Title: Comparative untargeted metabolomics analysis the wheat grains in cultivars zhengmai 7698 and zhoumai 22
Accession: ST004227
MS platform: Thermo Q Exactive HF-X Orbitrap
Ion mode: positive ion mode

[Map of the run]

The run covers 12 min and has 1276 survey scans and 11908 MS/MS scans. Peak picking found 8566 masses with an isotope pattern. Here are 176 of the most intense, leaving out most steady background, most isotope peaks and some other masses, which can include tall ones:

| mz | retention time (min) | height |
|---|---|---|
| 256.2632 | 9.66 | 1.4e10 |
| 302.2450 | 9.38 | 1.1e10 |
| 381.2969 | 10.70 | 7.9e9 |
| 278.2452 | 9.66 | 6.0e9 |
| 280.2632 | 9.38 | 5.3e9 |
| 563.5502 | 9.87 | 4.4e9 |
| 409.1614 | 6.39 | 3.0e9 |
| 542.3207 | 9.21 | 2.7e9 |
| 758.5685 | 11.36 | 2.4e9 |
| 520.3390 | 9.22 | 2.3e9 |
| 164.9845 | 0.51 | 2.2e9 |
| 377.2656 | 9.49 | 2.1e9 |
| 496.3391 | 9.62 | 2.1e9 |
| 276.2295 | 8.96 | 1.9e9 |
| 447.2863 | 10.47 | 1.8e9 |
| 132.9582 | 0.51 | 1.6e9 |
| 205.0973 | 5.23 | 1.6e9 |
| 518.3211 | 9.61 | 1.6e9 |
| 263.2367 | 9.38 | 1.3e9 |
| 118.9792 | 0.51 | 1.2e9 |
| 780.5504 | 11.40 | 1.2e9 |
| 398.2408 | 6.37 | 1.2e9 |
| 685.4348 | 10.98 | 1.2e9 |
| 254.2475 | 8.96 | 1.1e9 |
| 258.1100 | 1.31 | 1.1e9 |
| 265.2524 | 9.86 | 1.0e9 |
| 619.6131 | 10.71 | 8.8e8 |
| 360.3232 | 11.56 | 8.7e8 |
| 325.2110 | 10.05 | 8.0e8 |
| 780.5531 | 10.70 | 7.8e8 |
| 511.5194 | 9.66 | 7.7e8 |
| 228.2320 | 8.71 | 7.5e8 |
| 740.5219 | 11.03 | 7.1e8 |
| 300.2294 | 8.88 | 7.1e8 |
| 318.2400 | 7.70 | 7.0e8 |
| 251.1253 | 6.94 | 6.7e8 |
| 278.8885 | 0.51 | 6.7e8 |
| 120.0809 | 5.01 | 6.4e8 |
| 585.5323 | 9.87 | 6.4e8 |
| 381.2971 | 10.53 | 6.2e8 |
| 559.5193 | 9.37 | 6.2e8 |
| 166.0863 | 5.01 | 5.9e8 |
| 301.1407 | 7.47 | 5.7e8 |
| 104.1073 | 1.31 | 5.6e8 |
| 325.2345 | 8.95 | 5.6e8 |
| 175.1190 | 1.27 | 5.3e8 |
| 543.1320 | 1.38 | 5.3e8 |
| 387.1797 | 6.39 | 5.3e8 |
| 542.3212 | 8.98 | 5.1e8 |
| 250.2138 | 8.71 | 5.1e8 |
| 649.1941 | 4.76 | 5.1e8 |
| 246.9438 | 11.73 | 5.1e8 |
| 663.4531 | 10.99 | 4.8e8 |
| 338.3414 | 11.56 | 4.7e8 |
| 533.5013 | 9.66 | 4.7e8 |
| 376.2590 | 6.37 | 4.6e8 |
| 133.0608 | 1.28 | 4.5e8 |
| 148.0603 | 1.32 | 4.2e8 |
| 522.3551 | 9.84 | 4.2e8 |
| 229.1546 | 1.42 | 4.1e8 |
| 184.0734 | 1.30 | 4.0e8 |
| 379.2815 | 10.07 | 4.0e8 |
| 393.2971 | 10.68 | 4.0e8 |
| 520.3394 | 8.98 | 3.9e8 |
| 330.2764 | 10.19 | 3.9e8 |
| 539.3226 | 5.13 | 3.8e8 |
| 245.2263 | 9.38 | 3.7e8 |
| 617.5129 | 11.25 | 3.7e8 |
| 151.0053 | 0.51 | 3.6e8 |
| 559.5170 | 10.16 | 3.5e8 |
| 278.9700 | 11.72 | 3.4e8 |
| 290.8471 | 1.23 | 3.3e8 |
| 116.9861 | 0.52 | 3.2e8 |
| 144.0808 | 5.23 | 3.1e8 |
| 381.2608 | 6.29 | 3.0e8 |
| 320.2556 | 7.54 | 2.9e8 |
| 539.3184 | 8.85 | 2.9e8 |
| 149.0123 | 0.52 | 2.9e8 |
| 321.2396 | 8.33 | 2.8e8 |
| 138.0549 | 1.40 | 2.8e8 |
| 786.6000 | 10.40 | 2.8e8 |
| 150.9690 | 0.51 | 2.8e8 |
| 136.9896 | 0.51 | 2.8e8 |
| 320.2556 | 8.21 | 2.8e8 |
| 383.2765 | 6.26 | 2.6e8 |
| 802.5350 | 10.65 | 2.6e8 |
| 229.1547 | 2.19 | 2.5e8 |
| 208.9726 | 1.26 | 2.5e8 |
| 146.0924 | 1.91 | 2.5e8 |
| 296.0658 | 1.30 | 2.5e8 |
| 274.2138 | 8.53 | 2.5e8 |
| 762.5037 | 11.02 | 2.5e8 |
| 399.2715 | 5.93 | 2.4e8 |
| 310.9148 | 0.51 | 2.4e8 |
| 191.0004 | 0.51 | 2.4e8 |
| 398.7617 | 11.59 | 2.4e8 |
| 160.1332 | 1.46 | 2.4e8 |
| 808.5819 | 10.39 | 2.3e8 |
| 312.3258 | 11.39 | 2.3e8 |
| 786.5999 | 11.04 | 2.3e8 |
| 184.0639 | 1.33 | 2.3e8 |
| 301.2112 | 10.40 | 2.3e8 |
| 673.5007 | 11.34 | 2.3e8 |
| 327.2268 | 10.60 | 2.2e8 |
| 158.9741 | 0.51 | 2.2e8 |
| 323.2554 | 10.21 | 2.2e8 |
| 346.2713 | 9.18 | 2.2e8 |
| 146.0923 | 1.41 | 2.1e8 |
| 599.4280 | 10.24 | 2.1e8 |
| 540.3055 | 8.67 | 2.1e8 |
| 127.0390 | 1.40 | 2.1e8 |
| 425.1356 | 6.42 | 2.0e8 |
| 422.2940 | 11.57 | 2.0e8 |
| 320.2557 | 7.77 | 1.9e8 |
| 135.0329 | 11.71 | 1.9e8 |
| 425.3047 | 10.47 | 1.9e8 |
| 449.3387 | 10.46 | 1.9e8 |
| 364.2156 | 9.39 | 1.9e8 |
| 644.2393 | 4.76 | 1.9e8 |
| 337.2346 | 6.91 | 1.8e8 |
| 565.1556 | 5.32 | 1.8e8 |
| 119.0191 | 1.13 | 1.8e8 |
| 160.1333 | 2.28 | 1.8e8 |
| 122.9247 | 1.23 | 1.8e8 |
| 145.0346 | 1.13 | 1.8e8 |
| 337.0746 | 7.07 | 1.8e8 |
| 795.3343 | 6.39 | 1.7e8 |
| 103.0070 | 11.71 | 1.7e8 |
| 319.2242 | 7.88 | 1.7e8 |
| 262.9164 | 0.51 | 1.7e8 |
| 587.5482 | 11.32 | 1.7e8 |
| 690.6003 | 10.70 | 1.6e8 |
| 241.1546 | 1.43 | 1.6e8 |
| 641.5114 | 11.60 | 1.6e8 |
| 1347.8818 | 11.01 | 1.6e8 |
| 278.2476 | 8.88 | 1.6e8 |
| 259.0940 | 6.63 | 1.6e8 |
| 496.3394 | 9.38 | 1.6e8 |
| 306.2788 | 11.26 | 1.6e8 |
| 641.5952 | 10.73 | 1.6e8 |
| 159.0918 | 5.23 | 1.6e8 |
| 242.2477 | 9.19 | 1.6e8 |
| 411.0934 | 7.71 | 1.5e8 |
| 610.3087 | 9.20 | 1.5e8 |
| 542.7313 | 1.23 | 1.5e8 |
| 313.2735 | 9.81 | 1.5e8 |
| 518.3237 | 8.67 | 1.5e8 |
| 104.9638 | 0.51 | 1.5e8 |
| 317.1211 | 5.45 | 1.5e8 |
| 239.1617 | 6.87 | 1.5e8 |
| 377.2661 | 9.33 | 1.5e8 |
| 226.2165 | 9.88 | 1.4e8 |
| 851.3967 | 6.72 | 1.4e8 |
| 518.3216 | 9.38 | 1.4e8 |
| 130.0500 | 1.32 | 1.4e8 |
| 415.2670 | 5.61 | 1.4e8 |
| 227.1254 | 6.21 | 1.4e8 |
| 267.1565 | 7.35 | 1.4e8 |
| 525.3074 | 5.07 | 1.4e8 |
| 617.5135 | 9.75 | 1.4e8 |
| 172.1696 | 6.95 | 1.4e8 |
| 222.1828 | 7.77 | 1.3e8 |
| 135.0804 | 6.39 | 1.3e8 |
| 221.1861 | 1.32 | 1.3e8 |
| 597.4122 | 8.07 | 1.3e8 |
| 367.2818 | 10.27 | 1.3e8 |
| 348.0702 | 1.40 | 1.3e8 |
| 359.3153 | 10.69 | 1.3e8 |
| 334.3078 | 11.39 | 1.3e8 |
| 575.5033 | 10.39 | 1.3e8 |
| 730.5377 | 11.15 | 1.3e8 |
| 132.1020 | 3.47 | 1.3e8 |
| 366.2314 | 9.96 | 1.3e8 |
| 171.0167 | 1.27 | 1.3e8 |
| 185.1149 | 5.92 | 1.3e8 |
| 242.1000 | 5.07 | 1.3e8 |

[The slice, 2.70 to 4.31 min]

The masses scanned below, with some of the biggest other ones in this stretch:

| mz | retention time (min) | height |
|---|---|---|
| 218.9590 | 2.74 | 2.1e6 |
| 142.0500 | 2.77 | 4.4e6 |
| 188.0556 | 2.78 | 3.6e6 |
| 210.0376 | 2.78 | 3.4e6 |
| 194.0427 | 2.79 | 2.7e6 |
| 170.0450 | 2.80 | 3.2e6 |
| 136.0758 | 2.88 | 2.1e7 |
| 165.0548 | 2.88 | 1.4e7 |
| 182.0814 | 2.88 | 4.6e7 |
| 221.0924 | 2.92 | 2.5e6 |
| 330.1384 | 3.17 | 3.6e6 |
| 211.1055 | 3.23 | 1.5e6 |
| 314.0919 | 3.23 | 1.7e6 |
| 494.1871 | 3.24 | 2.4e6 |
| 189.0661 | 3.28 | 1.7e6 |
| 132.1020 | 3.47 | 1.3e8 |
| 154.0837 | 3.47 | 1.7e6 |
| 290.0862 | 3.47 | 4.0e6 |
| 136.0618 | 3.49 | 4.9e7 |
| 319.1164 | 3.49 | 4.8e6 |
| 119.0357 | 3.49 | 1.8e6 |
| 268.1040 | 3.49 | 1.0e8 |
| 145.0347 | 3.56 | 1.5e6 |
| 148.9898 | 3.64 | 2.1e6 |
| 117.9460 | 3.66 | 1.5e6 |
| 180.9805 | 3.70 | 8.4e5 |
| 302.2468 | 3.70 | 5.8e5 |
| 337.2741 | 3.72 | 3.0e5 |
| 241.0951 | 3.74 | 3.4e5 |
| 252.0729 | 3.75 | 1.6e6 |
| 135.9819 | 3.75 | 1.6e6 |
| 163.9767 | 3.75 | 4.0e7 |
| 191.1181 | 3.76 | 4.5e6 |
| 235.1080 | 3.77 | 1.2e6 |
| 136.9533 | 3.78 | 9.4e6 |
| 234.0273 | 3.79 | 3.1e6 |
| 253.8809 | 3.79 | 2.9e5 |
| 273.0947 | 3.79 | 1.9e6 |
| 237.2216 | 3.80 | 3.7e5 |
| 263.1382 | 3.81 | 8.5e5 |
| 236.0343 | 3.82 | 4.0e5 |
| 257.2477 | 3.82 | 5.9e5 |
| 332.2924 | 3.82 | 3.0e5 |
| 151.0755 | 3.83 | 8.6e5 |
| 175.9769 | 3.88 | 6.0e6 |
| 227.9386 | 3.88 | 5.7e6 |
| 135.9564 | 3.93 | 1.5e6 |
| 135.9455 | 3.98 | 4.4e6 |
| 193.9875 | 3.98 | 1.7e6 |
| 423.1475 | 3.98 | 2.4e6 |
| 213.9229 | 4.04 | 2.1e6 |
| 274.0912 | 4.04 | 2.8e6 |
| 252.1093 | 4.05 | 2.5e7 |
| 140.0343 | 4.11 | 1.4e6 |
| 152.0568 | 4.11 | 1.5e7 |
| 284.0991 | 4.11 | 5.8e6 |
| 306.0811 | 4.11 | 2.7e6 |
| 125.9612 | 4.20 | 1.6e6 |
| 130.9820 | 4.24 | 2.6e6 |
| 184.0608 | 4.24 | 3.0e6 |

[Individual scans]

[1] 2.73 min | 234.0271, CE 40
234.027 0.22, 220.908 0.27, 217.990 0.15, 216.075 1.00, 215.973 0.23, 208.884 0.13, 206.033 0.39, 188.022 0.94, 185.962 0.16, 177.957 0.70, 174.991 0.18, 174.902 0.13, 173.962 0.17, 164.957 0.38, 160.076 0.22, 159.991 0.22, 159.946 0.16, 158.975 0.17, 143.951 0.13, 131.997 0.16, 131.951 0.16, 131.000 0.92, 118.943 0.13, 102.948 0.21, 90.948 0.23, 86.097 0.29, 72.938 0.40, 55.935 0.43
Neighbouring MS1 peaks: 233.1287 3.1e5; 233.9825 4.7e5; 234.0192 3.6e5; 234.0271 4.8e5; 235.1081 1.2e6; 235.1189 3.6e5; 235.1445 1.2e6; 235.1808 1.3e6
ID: Reads as inorganic or metal-containing ion. Estimated probability 0.80. The spectrum may be mixed.

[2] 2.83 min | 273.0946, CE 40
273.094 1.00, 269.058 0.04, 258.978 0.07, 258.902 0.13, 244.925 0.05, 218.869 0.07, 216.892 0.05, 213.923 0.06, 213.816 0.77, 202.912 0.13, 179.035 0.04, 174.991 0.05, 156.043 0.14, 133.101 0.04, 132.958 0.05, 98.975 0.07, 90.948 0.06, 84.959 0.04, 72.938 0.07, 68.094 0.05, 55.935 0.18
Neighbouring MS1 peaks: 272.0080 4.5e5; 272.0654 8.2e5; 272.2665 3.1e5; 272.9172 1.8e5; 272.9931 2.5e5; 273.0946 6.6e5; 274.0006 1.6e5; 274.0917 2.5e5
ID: Reads as inorganic or metal-containing ion. A better scan would help confirm this. Estimated probability 0.78.

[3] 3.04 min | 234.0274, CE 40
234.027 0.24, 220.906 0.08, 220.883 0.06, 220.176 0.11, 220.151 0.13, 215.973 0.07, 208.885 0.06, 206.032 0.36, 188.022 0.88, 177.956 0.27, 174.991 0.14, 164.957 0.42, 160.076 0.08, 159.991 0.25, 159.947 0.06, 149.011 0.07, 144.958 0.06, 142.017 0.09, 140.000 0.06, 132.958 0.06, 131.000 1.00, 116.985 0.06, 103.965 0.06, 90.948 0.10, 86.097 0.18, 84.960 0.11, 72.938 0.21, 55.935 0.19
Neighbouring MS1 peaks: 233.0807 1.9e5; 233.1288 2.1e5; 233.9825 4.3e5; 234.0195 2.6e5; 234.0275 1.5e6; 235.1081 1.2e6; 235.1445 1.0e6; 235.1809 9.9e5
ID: Neutral losses: CO to 206.032, CH2O2 to 188.022. Formula candidates: C6H9N3O5P+ 0.47.

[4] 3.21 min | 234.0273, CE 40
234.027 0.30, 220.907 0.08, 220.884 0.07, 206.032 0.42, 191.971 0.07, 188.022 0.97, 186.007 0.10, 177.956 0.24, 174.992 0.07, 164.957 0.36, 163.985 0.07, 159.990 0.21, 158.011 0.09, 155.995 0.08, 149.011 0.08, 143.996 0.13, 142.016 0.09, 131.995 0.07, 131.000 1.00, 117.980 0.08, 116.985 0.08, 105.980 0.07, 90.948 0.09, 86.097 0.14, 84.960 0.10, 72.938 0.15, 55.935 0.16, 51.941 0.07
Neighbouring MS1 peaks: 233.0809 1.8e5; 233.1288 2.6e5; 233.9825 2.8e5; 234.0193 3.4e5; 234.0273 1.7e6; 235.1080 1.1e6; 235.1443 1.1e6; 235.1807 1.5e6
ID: Likely nickel adduct ion: NiC7H14NO4+. Estimated probability 0.63.

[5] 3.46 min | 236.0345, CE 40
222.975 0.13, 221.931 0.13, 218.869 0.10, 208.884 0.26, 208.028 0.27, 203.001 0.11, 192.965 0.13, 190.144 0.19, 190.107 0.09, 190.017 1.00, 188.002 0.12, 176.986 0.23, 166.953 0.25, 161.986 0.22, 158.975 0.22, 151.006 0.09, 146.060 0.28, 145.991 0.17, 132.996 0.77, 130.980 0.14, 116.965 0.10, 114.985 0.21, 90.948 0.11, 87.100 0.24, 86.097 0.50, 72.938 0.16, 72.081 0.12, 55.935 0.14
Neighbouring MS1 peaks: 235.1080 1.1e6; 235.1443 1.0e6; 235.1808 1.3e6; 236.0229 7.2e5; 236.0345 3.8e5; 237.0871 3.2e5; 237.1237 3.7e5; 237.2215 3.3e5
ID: Likely iron adduct ion: FeC8H15NO2Na+. Estimated probability 0.84. The spectrum may be mixed.

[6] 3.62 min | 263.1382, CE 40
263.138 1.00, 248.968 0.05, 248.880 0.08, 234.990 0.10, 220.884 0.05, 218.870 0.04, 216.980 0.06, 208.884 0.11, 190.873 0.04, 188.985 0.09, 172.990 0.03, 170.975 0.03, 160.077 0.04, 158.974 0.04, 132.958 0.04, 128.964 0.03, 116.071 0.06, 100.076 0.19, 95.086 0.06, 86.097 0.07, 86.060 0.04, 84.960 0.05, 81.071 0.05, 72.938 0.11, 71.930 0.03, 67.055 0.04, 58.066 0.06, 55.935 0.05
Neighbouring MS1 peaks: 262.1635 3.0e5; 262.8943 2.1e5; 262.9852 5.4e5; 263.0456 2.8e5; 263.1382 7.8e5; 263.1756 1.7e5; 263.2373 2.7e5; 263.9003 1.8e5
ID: Ion formula probably C14H19N2O3+. This spectrum alone may not be enough to confirm it. The spectrum may be mixed.

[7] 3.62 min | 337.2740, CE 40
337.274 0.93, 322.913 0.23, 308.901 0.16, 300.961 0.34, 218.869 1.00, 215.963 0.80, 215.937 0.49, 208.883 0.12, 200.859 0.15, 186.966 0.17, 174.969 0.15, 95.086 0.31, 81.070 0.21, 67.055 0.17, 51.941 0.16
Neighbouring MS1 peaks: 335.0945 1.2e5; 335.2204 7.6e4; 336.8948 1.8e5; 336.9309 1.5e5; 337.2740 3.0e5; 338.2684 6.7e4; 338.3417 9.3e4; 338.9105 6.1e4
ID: Ion formula probably C21H37O3+. Some main peaks are unassigned, so the spectrum may be mixed. The spectrum may be mixed.

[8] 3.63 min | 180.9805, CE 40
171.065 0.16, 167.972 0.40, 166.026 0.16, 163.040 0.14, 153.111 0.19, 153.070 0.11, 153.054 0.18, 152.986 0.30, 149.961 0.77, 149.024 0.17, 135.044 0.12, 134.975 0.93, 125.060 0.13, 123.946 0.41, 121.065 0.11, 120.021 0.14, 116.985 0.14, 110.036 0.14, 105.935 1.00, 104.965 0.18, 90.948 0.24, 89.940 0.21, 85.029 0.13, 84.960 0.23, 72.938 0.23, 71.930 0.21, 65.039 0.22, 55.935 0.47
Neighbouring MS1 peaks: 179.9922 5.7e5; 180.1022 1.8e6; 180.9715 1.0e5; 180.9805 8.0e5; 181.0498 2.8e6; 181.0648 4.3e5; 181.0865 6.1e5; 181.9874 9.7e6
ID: Reads as inorganic or metal-containing ion. Estimated probability 0.80. The spectrum may be mixed.

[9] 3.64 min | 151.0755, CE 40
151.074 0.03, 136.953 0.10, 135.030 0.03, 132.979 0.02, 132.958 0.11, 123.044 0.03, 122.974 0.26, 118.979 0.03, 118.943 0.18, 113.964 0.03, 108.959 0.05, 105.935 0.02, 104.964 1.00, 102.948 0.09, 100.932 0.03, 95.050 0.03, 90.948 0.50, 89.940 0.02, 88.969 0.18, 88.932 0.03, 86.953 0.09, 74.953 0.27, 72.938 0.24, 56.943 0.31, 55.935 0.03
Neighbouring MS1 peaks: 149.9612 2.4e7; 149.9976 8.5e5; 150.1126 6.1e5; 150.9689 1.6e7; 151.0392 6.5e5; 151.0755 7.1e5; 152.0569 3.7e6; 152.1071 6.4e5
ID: Reads as inorganic or metal-containing ion. Estimated probability 0.80. The spectrum may be mixed.

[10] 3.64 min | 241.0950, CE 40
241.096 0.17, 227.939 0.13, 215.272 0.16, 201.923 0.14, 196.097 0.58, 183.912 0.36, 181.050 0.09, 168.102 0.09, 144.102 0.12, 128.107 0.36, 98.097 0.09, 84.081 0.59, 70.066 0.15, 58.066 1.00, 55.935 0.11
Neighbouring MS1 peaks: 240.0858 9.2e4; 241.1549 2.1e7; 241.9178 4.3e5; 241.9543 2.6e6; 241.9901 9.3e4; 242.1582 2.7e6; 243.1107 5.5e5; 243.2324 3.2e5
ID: By mass alone: 98.097 C6H12N+, 84.081 C5H10N+, 70.066 C4H8N+, 58.066 C3H8N+. Commonly read as 84.081 (lysine or pipecolate immonium), 70.066 (proline immonium), though other structures fit. Formula candidates: C12H14N2NaO2+ 0.17. The spectrum may be mixed.

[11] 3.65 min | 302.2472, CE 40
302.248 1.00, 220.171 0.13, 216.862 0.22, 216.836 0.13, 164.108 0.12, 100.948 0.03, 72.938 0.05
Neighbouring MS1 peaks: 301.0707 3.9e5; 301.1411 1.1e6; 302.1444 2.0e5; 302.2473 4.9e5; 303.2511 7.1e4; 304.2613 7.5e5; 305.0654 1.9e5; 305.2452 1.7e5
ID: Ion formula probably C20H32NO+. A better scan would help confirm this.

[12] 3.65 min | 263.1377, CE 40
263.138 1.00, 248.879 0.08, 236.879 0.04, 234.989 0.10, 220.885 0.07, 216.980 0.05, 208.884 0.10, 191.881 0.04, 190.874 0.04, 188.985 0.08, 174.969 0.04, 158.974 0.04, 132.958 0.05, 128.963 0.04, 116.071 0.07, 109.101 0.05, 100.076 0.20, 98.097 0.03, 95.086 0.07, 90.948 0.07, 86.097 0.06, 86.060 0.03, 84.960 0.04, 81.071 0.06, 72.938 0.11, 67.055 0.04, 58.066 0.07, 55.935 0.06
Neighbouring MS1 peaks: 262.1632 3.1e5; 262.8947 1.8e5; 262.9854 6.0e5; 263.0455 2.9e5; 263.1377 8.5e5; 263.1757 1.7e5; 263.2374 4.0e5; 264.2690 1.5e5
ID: By mass alone: 116.071 C5H10NO2+, 109.101 C8H13+, 100.076 C5H10NO+, 98.097 C6H12N+, 95.086 C7H11+, 86.097 C5H12N+, 86.060 C4H8NO+, 81.071 C6H9+, 67.055 C5H7+, 58.066 C3H8N+. Commonly read as 86.097 (leucine or isoleucine immonium), though other structures fit. The spectrum may be mixed.

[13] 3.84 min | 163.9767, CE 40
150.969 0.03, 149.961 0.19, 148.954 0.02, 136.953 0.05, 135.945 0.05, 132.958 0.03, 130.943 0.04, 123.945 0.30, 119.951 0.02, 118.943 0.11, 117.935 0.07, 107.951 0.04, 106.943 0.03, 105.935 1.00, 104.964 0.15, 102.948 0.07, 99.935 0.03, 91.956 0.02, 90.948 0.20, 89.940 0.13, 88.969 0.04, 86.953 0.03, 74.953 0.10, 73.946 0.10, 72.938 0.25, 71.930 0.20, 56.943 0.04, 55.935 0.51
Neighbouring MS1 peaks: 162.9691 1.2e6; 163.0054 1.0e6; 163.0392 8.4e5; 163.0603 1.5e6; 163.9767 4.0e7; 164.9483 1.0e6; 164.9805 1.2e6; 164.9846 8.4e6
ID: Reads as inorganic or metal-containing ion. Estimated probability 0.80.

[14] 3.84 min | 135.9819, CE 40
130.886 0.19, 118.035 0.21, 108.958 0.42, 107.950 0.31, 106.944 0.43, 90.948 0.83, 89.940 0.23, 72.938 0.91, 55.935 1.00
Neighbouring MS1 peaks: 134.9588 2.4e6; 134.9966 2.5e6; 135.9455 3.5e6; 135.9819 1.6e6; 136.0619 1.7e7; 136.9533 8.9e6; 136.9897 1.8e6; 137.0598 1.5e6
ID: Reads as inorganic or metal-containing ion. Estimated probability 0.80. The spectrum may be mixed.

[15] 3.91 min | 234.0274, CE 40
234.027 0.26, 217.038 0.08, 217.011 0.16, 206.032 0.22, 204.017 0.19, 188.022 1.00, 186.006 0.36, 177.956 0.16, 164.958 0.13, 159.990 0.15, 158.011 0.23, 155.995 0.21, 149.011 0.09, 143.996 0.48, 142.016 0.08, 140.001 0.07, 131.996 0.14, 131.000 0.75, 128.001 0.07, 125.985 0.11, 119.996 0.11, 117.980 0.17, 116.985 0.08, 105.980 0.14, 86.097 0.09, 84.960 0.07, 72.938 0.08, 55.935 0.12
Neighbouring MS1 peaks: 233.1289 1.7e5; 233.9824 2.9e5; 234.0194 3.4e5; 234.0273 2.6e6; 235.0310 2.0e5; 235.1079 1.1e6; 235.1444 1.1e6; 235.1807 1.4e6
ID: Likely nickel adduct ion: NiC7H14NO4+. Estimated probability 0.63.

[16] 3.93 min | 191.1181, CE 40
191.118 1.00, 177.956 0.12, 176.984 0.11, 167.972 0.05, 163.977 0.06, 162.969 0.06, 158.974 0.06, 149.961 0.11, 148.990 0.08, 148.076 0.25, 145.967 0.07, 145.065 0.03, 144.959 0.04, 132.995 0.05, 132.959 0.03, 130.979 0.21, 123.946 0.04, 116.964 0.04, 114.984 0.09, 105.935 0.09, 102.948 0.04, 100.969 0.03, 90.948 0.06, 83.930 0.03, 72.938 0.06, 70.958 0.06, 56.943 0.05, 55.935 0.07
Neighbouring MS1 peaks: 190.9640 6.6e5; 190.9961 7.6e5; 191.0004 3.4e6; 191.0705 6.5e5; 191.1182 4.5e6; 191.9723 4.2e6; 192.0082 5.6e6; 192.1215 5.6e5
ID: Reads as inorganic or metal-containing ion. Estimated probability 0.80. The spectrum may be mixed.

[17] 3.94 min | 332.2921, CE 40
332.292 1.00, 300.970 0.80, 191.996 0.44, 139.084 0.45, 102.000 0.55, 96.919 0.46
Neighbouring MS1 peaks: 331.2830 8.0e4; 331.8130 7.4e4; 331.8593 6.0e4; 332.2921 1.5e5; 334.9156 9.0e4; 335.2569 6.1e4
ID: Ion formula probably C20H39NNaO+. This ion alone may not settle the call. Some main peaks are unassigned, so the spectrum may be mixed.

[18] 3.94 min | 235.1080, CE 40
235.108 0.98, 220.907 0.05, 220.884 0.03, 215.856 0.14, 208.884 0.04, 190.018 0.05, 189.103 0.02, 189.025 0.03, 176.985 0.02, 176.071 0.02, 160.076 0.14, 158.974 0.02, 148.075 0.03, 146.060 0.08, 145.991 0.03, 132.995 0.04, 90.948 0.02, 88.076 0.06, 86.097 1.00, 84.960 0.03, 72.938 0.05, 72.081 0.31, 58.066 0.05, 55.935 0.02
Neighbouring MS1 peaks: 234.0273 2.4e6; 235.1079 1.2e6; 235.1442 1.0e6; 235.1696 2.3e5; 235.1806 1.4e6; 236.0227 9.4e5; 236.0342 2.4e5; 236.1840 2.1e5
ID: C12H15N2O3+; most likely C12H14N2O3 as [M+H]+. No structure assigned. The spectrum may be mixed.

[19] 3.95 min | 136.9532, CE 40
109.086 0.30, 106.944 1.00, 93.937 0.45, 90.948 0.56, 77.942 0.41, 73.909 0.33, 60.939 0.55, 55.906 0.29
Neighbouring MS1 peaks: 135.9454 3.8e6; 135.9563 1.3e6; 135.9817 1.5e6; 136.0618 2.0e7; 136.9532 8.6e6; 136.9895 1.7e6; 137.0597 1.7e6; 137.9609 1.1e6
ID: Reads as inorganic or metal-containing ion. Estimated probability 0.80.

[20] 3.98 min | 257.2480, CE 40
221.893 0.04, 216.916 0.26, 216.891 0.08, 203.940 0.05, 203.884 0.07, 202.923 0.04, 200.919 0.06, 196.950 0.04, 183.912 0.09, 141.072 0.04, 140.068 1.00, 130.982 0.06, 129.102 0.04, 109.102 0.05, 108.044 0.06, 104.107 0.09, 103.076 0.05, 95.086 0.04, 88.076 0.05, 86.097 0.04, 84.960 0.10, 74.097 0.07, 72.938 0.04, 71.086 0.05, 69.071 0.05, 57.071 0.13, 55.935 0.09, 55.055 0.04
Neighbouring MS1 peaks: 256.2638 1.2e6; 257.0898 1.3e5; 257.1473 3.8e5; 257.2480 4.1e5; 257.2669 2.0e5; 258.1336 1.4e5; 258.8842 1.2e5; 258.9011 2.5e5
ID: By mass alone: 69.071 C5H9+, 57.071 C4H9+. The spectrum may be mixed.

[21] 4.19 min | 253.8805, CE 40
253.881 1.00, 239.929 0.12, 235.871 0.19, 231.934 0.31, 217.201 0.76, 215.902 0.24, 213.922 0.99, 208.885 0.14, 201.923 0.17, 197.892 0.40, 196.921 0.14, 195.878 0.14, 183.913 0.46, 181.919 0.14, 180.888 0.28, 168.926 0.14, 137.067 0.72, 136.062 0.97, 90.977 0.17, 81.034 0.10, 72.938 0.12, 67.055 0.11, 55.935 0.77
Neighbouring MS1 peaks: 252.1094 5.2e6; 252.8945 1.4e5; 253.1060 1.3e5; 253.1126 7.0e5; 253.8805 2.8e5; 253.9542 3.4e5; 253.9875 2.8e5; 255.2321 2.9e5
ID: Reads as inorganic or metal-containing ion. Estimated probability 0.80. The spectrum may be mixed.

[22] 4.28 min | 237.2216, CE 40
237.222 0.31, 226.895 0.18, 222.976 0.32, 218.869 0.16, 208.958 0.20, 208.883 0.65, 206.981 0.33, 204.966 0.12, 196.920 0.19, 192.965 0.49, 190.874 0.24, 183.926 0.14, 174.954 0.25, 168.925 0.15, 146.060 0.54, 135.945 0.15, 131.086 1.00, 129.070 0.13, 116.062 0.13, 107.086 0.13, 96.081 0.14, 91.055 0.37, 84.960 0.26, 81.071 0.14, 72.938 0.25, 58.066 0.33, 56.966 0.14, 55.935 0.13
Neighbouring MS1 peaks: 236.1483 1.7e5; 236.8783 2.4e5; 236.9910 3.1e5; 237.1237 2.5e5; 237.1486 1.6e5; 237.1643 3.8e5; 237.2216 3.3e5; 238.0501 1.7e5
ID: By mass alone: 107.086 C8H11+, 81.071 C6H9+. The spectrum may be mixed.

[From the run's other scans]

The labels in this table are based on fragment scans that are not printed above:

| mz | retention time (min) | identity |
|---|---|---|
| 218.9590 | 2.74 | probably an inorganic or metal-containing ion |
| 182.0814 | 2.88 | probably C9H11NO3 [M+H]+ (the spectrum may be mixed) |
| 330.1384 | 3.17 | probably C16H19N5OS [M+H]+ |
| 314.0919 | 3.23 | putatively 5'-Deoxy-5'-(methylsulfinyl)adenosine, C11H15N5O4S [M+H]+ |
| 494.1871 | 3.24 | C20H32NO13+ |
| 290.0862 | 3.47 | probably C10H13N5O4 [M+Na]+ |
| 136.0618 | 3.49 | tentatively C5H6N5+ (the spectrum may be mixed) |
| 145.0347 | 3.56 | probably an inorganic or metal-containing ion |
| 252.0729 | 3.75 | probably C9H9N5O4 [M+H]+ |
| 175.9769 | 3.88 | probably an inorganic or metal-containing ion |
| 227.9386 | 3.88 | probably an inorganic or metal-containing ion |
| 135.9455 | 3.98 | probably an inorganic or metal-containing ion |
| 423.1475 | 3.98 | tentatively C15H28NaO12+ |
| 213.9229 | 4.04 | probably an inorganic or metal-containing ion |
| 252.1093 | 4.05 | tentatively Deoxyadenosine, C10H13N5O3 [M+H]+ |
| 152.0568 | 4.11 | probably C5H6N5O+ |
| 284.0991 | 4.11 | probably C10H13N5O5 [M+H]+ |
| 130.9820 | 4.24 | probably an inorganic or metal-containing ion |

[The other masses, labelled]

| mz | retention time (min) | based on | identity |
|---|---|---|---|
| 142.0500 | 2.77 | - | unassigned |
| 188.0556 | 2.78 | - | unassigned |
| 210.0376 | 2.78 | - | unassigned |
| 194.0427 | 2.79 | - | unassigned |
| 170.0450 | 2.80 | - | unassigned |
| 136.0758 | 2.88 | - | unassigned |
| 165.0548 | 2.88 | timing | probably [M+H-NH3]+ of the molecule that gives 182.0814 (C9H11NO3) |
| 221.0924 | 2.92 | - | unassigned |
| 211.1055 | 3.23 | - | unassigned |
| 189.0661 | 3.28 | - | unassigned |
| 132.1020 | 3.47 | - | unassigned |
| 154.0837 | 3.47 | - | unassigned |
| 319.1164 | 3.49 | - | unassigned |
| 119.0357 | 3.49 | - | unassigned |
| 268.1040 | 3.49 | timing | probably [M+H]+ of the molecule that gives 290.0862 (C10H13N5O4) |
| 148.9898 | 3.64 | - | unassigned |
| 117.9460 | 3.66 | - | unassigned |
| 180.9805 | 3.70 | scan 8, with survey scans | probably an isotope peak of 178.9851 |
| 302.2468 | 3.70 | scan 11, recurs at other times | tentatively C20H32NO+ (perhaps background, or a peak's tail) |
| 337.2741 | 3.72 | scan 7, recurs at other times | tentatively C21H37O3+ (the spectrum may be mixed) (perhaps background, or a peak's tail) |
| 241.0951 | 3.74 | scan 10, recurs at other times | unassigned (perhaps background, or a peak's tail) |
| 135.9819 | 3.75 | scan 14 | probably an inorganic or metal-containing ion |
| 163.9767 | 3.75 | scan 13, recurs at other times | probably an inorganic or metal-containing ion (perhaps background, or a peak's tail) |
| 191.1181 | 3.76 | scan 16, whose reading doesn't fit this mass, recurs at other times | unassigned (perhaps background, or a peak's tail) |
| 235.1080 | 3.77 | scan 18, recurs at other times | probably C12H14N2O3 [M+H]+ (the spectrum may be mixed) (perhaps background, or a peak's tail) |
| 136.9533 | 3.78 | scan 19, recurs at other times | probably an inorganic or metal-containing ion (perhaps background, or a peak's tail) |
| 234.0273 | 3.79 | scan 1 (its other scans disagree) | probably an inorganic or metal-containing ion |
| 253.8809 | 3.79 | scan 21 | probably an inorganic or metal-containing ion |
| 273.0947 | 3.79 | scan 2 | probably an inorganic or metal-containing ion |
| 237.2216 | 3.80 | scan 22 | unassigned |
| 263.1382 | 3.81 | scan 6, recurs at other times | tentatively C14H19N2O3+ (the spectrum may be mixed) (perhaps background, or a peak's tail) |
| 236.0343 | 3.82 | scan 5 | probably an iron adduct ion |
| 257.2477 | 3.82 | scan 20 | unassigned |
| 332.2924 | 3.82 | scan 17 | tentatively C20H39NNaO+ (the spectrum may be mixed) |
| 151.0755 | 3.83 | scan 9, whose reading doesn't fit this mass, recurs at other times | unassigned (perhaps background, or a peak's tail) |
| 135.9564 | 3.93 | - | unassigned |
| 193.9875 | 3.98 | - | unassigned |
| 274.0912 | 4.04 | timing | probably [M+Na]+ of the molecule that gives 252.1093 (tentatively Deoxyadenosine) |
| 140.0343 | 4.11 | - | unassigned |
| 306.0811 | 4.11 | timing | probably [M+Na]+ of the molecule that gives 284.0991 (C10H13N5O5) |
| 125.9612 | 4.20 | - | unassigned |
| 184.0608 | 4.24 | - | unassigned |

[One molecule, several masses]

- At 2.88 min, 2 masses probably come from one molecule, C9H11NO3: 182.0814 [M+H]+ and 165.0548 [M+H-NH3]+.
- At 3.47 min, 2 masses probably come from one molecule, C10H13N5O4: 290.0862 [M+Na]+ and 268.1040 [M+H]+.
- At 4.05 min, 2 masses probably come from one molecule, tentatively Deoxyadenosine (C10H13N5O3): 252.1093 [M+H]+ and 274.0912 [M+Na]+.
- At 4.11 min, 2 masses probably come from one molecule, C10H13N5O5: 284.0991 [M+H]+ and 306.0811 [M+Na]+.